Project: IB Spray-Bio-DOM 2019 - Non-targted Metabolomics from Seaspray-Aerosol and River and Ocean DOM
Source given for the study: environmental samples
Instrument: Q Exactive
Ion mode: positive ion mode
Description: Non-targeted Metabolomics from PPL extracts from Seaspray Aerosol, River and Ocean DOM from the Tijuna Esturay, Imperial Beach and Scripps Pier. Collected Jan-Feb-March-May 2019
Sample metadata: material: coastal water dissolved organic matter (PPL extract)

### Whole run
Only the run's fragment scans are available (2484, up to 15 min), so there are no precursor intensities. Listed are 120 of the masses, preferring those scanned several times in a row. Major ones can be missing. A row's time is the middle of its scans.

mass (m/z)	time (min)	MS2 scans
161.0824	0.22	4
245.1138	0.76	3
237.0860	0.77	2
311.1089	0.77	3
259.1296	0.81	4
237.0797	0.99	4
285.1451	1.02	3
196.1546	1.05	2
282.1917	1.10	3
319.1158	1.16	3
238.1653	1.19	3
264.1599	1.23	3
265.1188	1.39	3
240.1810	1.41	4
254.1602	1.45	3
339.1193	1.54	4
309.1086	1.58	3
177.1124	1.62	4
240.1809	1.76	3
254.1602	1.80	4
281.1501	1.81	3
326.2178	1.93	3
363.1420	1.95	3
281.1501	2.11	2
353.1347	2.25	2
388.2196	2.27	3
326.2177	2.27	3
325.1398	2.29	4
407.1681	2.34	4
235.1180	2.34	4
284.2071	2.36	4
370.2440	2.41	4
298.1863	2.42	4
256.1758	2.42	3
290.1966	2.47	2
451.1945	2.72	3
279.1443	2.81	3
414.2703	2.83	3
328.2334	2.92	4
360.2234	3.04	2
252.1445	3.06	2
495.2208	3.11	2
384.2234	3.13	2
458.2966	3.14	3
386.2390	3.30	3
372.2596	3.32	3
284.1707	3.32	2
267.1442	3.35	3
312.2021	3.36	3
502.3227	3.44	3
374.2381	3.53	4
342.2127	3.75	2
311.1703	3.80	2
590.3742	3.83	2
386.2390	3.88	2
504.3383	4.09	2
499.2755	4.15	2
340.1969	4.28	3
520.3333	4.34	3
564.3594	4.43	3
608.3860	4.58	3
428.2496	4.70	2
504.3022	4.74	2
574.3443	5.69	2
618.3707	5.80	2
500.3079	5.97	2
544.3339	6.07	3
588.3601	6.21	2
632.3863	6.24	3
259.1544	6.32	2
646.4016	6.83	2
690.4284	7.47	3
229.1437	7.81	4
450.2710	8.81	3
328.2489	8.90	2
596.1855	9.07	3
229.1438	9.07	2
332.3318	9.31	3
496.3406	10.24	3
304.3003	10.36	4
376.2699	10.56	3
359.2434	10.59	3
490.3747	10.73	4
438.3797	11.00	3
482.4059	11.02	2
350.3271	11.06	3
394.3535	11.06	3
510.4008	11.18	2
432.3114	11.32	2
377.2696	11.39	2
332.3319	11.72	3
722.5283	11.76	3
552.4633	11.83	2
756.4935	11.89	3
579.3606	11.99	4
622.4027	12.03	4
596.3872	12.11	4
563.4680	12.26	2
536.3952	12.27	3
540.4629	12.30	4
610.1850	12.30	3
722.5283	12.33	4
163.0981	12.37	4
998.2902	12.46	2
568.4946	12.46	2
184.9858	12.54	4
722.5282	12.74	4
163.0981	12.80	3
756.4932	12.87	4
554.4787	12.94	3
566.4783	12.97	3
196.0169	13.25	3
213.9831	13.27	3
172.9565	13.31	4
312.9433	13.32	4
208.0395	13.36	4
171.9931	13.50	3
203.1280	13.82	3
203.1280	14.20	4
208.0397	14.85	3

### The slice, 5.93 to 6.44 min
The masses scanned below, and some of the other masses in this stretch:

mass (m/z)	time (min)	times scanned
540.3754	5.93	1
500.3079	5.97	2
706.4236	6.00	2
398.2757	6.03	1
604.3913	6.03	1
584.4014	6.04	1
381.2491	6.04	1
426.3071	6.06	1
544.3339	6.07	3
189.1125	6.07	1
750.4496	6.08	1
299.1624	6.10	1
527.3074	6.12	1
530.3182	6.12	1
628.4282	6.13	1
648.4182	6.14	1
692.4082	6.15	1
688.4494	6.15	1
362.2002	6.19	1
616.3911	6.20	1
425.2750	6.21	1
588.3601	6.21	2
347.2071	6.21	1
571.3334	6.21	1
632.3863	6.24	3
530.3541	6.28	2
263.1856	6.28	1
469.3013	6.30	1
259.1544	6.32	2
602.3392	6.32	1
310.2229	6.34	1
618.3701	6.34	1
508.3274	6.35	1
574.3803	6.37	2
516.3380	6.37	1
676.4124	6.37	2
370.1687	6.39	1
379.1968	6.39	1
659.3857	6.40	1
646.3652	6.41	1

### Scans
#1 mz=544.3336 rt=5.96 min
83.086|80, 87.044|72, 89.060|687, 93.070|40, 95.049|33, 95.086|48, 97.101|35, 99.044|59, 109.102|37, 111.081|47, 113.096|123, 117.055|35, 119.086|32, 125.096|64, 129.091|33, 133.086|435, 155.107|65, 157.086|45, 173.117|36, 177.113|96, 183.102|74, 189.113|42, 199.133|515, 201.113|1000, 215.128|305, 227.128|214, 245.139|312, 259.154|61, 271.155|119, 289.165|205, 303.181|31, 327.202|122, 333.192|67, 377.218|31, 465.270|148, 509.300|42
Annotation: [M+NH4]+ of C24H46O12; a weak lead is O=C(CCCCCCC(=O)OCCOCCOCCOCCO)OCCOCCOCCOCCO or something close to it. Estimated probability 0.51.
Candidates for C24H46O12 [M+NH4]+, with the chance of each: O=C(CCCCCCC(=O)OCCOCCOCCOCCO)OCCOCCOCCOCCO 0.11 | other 0.89
Fragment ions: 83.086 = C6H11+ | 87.044 = C4H7O2+ | 89.060 = C4H9O2+ | 95.086 = C7H11+ | 99.044 = C5H7O2+ | 111.081 = C7H11O+ | 113.096 = C7H13O+ | 125.096 = C8H13O+ | 155.107 = C9H15O2+ | 157.086 = C8H13O3+ | 177.113 = C8H17O4+ | 183.102 = C10H15O3+ | 189.113 = C9H17O4+ | 199.133 = C11H19O3+ | 201.113 = C10H17O4+ | 215.128 = C11H19O4+ | 227.128 = C12H19O4+ | 245.139 = C12H21O5+ | 259.154 = C13H23O5+ | 271.155 = C14H23O5+ | 289.165 = C14H25O6+ | 327.202 = C14H31O8+ | 465.270 = C22H41O10+

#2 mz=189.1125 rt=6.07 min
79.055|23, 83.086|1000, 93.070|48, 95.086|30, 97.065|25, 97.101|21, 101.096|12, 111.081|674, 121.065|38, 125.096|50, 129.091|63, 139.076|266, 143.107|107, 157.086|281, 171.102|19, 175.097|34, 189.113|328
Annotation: [M+H]+ of C9H16O4; a weak lead is Suberic acid monomethyl ester, COC(=O)CCCCCCC(=O)O or something close to it. Estimated probability 0.51.
Candidates for C9H16O4 [M+H]+, with the chance of each: Suberic acid monomethyl ester, COC(=O)CCCCCCC(=O)O 0.35 | Azelaic acid, O=C(O)CCCCCCCC(=O)O 0.10 | other 0.55
Fragment ions: 83.086 = C6H11+ | 93.070 = C7H9+ | 111.081 = C7H11O+ (C2H6O3 lost) | 125.096 = C8H13O+ (CH2O2 + H2O lost) | 129.091 = C7H13O2+ (C2H4O2 lost) | 139.076 = C8H11O2+ | 143.107 = C8H15O2+ (CH2O2 lost) | 157.086 = C8H13O3+ (CH4O lost) | 189.113 = C9H17O4+ precursor

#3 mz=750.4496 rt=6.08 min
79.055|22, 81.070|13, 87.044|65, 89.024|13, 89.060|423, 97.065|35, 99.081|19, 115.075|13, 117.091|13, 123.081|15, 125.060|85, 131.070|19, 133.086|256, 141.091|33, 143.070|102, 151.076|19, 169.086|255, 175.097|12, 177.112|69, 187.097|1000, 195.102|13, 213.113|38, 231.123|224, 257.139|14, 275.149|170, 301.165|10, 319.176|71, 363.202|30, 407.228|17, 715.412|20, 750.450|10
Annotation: Likely formula C33H64O17 ([M+NH4]+, ion C33H68NO17+). Estimated probability 0.88.
Candidates for C33H64O17 [M+NH4]+, with the chance of each: O=C(O)CCCCCC(=O)OCCOCCOCCOCCOCCOCCOCCOCCOCCOCCOCCOCCOCCO (in silico) 0.11 | CC(OCCOCCOCCOCCOCCOCCOCCOCCOCCOCCOCCOCCOCCOCCO)=C(C)C(=O)O 0.04 | other 0.85
Fragment ions: 87.044 = C4H7O2+ | 89.060 = C4H9O2+ | 125.060 = C7H9O2+ | 143.070 = C7H11O3+ | 169.086 = C9H13O3+ | 177.112 = C8H17O4+ | 187.097 = C9H15O4+ | 231.123 = C11H19O5+ | 275.149 = C13H23O6+ | 319.176 = C15H27O7+ | 750.450 = C33H68NO17+ precursor

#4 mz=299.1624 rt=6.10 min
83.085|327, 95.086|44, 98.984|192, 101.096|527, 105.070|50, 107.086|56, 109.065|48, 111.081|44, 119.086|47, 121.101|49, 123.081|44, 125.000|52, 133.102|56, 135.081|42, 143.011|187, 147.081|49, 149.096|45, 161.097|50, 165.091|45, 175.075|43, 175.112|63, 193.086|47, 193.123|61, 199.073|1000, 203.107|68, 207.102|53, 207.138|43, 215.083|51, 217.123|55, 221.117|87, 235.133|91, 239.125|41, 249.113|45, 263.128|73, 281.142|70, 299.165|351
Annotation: [M+H]+ of C12H27O6P; probably Bis(2-butoxyethyl) hydrogen phosphate, CCCCOCCOP(=O)(O)OCCOCCCC or a near isomer. Estimated probability 0.81. Likely class: Organic phosphoric acids and derivatives.
Candidates for C12H27O6P [M+H]+, with the chance of each: Bis(2-butoxyethyl) hydrogen phosphate, CCCCOCCOP(=O)(O)OCCOCCCC 0.28 | other 0.72
Fragment ions: 83.085 = C6H11+ | 95.086 = C7H11+ | 98.984 = H4O4P+ | 101.096 = C6H13O+ | 105.070 = C8H9+ | 107.086 = C8H11+ | 109.065 = C7H9O+ | 111.081 = C7H11O+ | 119.086 = C9H11+ | 121.101 = C9H13+ | 123.081 = C8H11O+ | 125.000 = C2H6O4P+ | 135.081 = C9H11O+ | 143.011 = C2H8O5P+ | 147.081 = C10H11O+ | 149.096 = C10H13O+ | 161.097 = C11H13O+ | 165.091 = C10H13O2+ | 193.123 = C12H17O2+ | 199.073 = C6H16O5P+ | 215.083 = C10H16O3P+ | 299.165 = C12H28O6P+ precursor

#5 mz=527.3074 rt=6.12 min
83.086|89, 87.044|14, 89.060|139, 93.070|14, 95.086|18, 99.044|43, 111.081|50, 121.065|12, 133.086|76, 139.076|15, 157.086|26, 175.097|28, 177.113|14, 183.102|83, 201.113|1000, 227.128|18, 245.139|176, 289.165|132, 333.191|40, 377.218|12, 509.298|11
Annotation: Comes out with scan 1, and the two masses fit one molecule, C24H46O12, as [M+NH4]+ there and [M+H]+ here. Likely O=C(CCCCCCC(=O)OCCOCCOCCOCCO)OCCOCCOCCOCCO (C24H46O12, [M+H]+). Estimated probability 0.74.
Candidates for C24H46O12 [M+H]+, with the chance of each: O=C(CCCCCCC(=O)OCCOCCOCCOCCO)OCCOCCOCCOCCO 0.74 | other 0.26
Fragment ions: 83.086 = C6H11+ | 89.060 = C4H9O2+ | 99.044 = C5H7O2+ | 111.081 = C7H11O+ | 183.102 = C10H15O3+ | 201.113 = C10H17O4+ | 245.139 = C12H21O5+ | 289.165 = C14H25O6+ | 333.191 = C16H29O7+

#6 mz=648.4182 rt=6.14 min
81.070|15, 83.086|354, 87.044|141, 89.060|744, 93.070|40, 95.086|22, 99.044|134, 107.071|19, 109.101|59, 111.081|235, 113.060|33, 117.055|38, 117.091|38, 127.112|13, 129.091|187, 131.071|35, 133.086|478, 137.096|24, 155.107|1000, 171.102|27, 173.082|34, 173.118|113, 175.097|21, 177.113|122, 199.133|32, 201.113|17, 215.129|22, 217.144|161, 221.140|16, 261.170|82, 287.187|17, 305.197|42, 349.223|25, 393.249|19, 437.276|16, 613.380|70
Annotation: Likely formula C29H58O14 ([M+NH4]+, ion C29H62NO14+). Estimated probability 0.98.
Fragment ions: 83.086 = C6H11+ | 87.044 = C4H7O2+ | 89.060 = C4H9O2+ | 93.070 = C7H9+ | 99.044 = C5H7O2+ | 109.101 = C8H13+ | 111.081 = C7H11O+ | 129.091 = C7H13O2+ | 155.107 = C9H15O2+ | 173.118 = C9H17O3+ | 177.113 = C8H17O4+ | 217.144 = C11H21O4+ | 261.170 = C13H25O5+ | 305.197 = C15H29O6+ | 613.380 = C29H57O13+ (H2O + NH3 lost)

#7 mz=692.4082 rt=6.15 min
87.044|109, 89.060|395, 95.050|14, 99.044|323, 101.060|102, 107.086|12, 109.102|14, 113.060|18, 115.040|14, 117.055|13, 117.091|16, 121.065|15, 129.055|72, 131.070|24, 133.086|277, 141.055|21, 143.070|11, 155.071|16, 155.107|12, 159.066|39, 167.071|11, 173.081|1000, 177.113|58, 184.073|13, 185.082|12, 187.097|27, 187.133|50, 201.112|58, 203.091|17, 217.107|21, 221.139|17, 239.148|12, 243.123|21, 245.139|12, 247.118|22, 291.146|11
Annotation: Likely formula C30H58O16 ([M+NH4]+, ion C30H62NO16+). This scan alone may not settle the call. Estimated probability 0.79.
Candidates for C30H58O16 [M+NH4]+, with the chance of each: CCOC(=O)CCOCCOCCOCCOCCOCCOCCOCCOCCOCCOCCOCCOCC(=O)OC 0.22 | COC(=O)CCOCCOCCOCCOCCOCCOCCOCCOCCOCCOCCOCCOCCC(=O)OC 0.05 | CCOC(=O)CCOCCOCCOCCOCCOCCOCCOCCOCCOCCOCCOCCOCCC(=O)O 0.03 | COC(=O)COCCOCCOCCOCCOCCOCCOCCOCCOCCOCCOCCOCCOCC1CO1 (in silico) 0.03 | other 0.67
Fragment ions: 87.044 = C4H7O2+ | 89.060 = C4H9O2+ | 99.044 = C5H7O2+ | 101.060 = C5H9O2+ | 129.055 = C6H9O3+ | 173.081 = C8H13O4+ | 177.113 = C8H17O4+ | 187.133 = C10H19O3+ | 201.112 = C10H17O4+

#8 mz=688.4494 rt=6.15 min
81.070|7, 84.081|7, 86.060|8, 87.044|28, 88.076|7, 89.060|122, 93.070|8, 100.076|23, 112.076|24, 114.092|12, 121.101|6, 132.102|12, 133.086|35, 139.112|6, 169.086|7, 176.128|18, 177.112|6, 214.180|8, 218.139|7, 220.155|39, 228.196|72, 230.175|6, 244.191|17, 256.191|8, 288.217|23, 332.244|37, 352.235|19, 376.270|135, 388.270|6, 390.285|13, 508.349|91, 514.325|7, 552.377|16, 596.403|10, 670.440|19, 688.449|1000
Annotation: Precursor loses H2O to 670.440. Candidate ion formulas, none certain: C32H66NO14+, score 0.84. If C32H66NO14+: fragment formulas: 670.440 C32H64NO13+, 596.403 C29H58NO11+, 508.349 C25H50NO9+, 390.285 C20H40NO6+, 376.270 C19H38NO6+, 332.244 C17H34NO5+, 288.217 C15H30NO4+, 256.191 C14H26NO3+, 244.191 C13H26NO3+, 230.175 C12H24NO3+, 228.196 C13H26NO2+, 220.155 C10H22NO4+, 218.139 C10H20NO4+, 214.180 C12H24NO2+, 177.112 C8H17O4+, 176.128 C8H18NO3+, 169.086 C9H13O3+, 139.112 C9H15O+, 132.102 C6H14NO2+, 121.101 C9H13+, 114.092 C6H12NO+, 112.076 C6H10NO+, 100.076 C5H10NO+, 93.070 C7H9+, 89.060 C4H9O2+, 88.076 C4H10NO+, 87.044 C4H7O2+, 86.060 C4H8NO+, 84.081 C5H10N+, 81.070 C6H9+. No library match.

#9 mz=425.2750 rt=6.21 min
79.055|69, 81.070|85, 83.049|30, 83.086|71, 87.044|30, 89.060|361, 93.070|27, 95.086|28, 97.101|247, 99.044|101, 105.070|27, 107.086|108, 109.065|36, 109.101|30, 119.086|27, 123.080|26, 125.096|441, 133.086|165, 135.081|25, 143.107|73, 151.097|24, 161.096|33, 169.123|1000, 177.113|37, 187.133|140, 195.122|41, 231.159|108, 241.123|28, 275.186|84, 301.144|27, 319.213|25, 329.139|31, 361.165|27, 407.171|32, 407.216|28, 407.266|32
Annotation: Likely formula C20H40O9 ([M+H]+, ion C20H41O9+). Estimated probability 0.99. Likely class: Fatty Acyls.
Fragment ions: 79.055 = C6H7+ | 81.070 = C6H9+ | 83.086 = C6H11+ | 89.060 = C4H9O2+ | 97.101 = C7H13+ | 99.044 = C5H7O2+ | 107.086 = C8H11+ | 125.096 = C8H13O+ | 143.107 = C8H15O2+ | 169.123 = C10H17O2+ | 187.133 = C10H19O3+ | 195.122 = C8H19O5+ | 231.159 = C12H23O4+ | 275.186 = C14H27O5+

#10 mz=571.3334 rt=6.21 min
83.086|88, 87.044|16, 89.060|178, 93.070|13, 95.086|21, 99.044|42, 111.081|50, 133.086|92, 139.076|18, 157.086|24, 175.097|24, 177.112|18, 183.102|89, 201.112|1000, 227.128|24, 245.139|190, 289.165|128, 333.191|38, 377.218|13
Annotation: Likely formula C26H50O13 ([M+H]+, ion C26H51O13+). Estimated probability 0.84. Likely class: Organooxygen compounds.
Fragment ions: 83.086 = C6H11+ | 89.060 = C4H9O2+ | 99.044 = C5H7O2+ | 111.081 = C7H11O+ | 183.102 = C10H15O3+ | 201.112 = C10H17O4+ | 245.139 = C12H21O5+ | 289.165 = C14H25O6+

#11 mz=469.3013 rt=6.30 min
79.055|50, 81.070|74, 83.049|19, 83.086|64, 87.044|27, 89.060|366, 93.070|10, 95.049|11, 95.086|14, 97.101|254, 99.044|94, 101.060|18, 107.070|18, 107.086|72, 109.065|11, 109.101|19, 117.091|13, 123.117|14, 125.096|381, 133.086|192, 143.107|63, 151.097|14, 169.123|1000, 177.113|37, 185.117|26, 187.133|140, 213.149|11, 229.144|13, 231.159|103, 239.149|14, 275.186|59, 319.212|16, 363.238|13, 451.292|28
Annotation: Likely formula C22H44O10 ([M+H]+, ion C22H45O10+). Estimated probability 0.99. Likely class: Fatty Acyls.
Fragment ions: 79.055 = C6H7+ | 81.070 = C6H9+ | 83.086 = C6H11+ | 89.060 = C4H9O2+ | 97.101 = C7H13+ | 99.044 = C5H7O2+ | 107.086 = C8H11+ | 125.096 = C8H13O+ | 143.107 = C8H15O2+ | 169.123 = C10H17O2+ | 187.133 = C10H19O3+ | 231.159 = C12H23O4+ | 275.186 = C14H27O5+

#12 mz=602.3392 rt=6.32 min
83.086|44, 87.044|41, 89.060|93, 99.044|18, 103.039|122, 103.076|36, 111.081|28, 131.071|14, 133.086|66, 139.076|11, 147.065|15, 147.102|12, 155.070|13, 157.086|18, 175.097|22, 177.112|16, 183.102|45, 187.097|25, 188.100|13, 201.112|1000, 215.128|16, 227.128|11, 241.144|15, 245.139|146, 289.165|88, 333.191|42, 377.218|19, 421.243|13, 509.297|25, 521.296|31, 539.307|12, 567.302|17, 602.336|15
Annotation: Likely formula C26H48O14 ([M+NH4]+, ion C26H52NO14+). Estimated probability 0.96.
Candidates for C26H48O14 [M+NH4]+, with the chance of each: O=C(O)CCCCCCC(=O)OCCOCCOCCOCCOCCOCCOCCOCCOCC(=O)O (in silico) 0.16 | other 0.84
Fragment ions: 83.086 = C6H11+ | 87.044 = C4H7O2+ | 89.060 = C4H9O2+ | 103.039 = C4H7O3+ | 183.102 = C10H15O3+ | 201.112 = C10H17O4+ | 245.139 = C12H21O5+ | 289.165 = C14H25O6+ | 333.191 = C16H29O7+ | 602.336 = C26H52NO14+ precursor

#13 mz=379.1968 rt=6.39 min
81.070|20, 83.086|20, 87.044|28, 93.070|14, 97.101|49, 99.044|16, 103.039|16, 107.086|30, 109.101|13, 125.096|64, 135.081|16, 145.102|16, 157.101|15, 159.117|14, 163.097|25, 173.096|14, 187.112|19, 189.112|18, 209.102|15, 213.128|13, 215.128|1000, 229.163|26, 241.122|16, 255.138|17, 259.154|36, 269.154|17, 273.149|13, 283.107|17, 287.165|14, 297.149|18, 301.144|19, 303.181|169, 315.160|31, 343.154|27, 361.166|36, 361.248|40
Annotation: Best ion formula, uncertain: C17H31O9+. Estimated probability 0.57.
Fragment ions: 97.101 = C7H13+ | 125.096 = C8H13O+ | 215.128 = C11H19O4+ | 303.181 = C15H27O6+ (C2H4O3 lost)

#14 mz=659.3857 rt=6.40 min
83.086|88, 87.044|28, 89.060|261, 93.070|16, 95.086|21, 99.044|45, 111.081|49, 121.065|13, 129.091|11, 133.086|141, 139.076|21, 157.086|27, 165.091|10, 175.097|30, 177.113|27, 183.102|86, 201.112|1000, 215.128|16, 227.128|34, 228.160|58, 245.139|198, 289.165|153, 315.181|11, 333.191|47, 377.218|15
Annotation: Composition C30H59O15+; not identified further. Estimated probability 0.94.
Fragment ions: 83.086 = C6H11+ | 89.060 = C4H9O2+ | 99.044 = C5H7O2+ | 111.081 = C7H11O+ | 183.102 = C10H15O3+ | 201.112 = C10H17O4+ | 245.139 = C12H21O5+ | 289.165 = C14H25O6+ | 333.191 = C16H29O7+

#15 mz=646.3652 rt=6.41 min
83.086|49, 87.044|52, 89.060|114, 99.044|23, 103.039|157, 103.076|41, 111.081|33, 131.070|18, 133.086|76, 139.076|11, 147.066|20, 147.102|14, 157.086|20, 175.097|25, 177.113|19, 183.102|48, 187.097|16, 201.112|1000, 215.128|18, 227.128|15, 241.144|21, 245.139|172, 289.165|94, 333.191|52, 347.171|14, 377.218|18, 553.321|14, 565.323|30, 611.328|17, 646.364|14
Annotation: Likely formula C28H52O15 ([M+NH4]+, ion C28H56NO15+). Estimated probability 0.99. Likely class: Carboxylic acids and derivatives.
Candidates for C28H52O15 [M+NH4]+, with the chance of each: O=C(O)CCCCCCC(=O)OCCOCCOCCOCCOCCOCCOCCOCCOCCOCC(=O)O (in silico) 0.17 | other 0.83
Fragment ions: 83.086 = C6H11+ | 87.044 = C4H7O2+ | 89.060 = C4H9O2+ | 103.039 = C4H7O3+ | 103.076 = C5H11O2+ | 183.102 = C10H15O3+ | 201.112 = C10H17O4+ | 245.139 = C12H21O5+ | 289.165 = C14H25O6+ | 333.191 = C16H29O7+ | 646.364 = C28H56NO15+ precursor

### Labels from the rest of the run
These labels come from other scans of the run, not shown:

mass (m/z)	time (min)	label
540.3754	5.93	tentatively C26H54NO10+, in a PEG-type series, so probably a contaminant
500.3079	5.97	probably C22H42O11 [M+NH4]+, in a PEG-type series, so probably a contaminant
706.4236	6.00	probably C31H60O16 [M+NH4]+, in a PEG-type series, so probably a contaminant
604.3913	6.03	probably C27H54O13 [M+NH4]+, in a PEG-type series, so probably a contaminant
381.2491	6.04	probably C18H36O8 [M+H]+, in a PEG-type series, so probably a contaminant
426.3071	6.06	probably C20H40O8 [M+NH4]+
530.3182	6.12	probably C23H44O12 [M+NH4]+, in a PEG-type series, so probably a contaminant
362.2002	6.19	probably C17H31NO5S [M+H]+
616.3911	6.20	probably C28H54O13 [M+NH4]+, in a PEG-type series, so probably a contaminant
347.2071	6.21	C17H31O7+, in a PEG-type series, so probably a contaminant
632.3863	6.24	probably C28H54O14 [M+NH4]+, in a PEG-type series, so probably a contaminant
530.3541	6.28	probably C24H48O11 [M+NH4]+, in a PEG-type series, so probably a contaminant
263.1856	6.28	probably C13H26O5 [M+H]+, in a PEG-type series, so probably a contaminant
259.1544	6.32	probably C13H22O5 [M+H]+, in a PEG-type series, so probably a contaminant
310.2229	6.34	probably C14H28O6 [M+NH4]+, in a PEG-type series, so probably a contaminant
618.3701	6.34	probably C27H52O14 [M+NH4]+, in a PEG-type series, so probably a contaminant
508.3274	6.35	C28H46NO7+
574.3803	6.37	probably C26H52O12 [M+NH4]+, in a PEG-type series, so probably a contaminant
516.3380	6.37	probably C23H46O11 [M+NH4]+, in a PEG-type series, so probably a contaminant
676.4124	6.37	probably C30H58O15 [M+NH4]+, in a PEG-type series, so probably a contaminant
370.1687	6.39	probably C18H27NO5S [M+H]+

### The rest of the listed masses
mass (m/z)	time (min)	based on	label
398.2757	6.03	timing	probably [M+NH4]+ of the molecule that gives 381.2491 (C18H36O8), in a PEG-type series, so probably a contaminant
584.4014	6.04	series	probably an ethoxylated polymer, in a series 44.026 Da apart in neutral mass
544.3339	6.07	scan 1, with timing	probably [M+NH4]+ of the molecule that gives 527.3074 (likely O=C(CCCCCCC(=O)OCCOCCOCCOCCO)OCCOCCOCCOCCO), usually a lab contaminant
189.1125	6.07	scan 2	tentatively Suberic acid monomethyl ester or an isomer, C9H16O4 [M+H]+
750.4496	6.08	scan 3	probably C33H64O17 [M+NH4]+, in a PEG-type series, so probably a contaminant
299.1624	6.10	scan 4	likely Bis(2-butoxyethyl) hydrogen phosphate or an isomer, C12H27O6P [M+H]+, usually a lab contaminant
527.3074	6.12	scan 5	likely O=C(CCCCCCC(=O)OCCOCCOCCOCCO)OCCOCCOCCOCCO, C24H46O12 [M+H]+, usually a lab contaminant
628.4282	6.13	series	probably an ethoxylated polymer, in a series 44.026 Da apart in neutral mass
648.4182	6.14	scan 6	probably C29H58O14 [M+NH4]+, in a PEG-type series, so probably a contaminant
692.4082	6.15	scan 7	probably C30H58O16 [M+NH4]+, in a PEG-type series, so probably a contaminant
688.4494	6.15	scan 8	unlabelled
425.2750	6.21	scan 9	probably C20H40O9 [M+H]+, in a PEG-type series, so probably a contaminant
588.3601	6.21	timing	probably [M+NH4]+ of the molecule that gives 571.3334 (C26H50O13), in a PEG-type series, so probably a contaminant
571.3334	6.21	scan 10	probably C26H50O13 [M+H]+, in a PEG-type series, so probably a contaminant
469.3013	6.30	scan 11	probably C22H44O10 [M+H]+, in a PEG-type series, so probably a contaminant
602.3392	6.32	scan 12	probably C26H48O14 [M+NH4]+
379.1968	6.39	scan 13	tentatively C17H31O9+
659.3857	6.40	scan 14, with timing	probably [M+H]+ of the molecule that gives 676.4124 (C30H58O15), in a PEG-type series, so probably a contaminant
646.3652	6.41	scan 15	probably C28H52O15 [M+NH4]+

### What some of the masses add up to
- At 6.04 min, 2 masses probably come from one molecule, C18H36O8, in a PEG-type series, so probably a contaminant: 381.2491 [M+H]+ and 398.2757 [M+NH4]+.
- At 6.12 min, 2 masses probably come from one molecule, likely O=C(CCCCCCC(=O)OCCOCCOCCOCCO)OCCOCCOCCOCCO (C24H46O12), usually a lab contaminant: 527.3074 [M+H]+ and 544.3339 [M+NH4]+.
- At 6.21 min, 2 masses probably come from one molecule, C26H50O13, in a PEG-type series, so probably a contaminant: 571.3334 [M+H]+ and 588.3601 [M+NH4]+.
- At 6.37 min, 2 masses probably come from one molecule, C30H58O15, in a PEG-type series, so probably a contaminant: 676.4124 [M+NH4]+ and 659.3857 [M+H]+.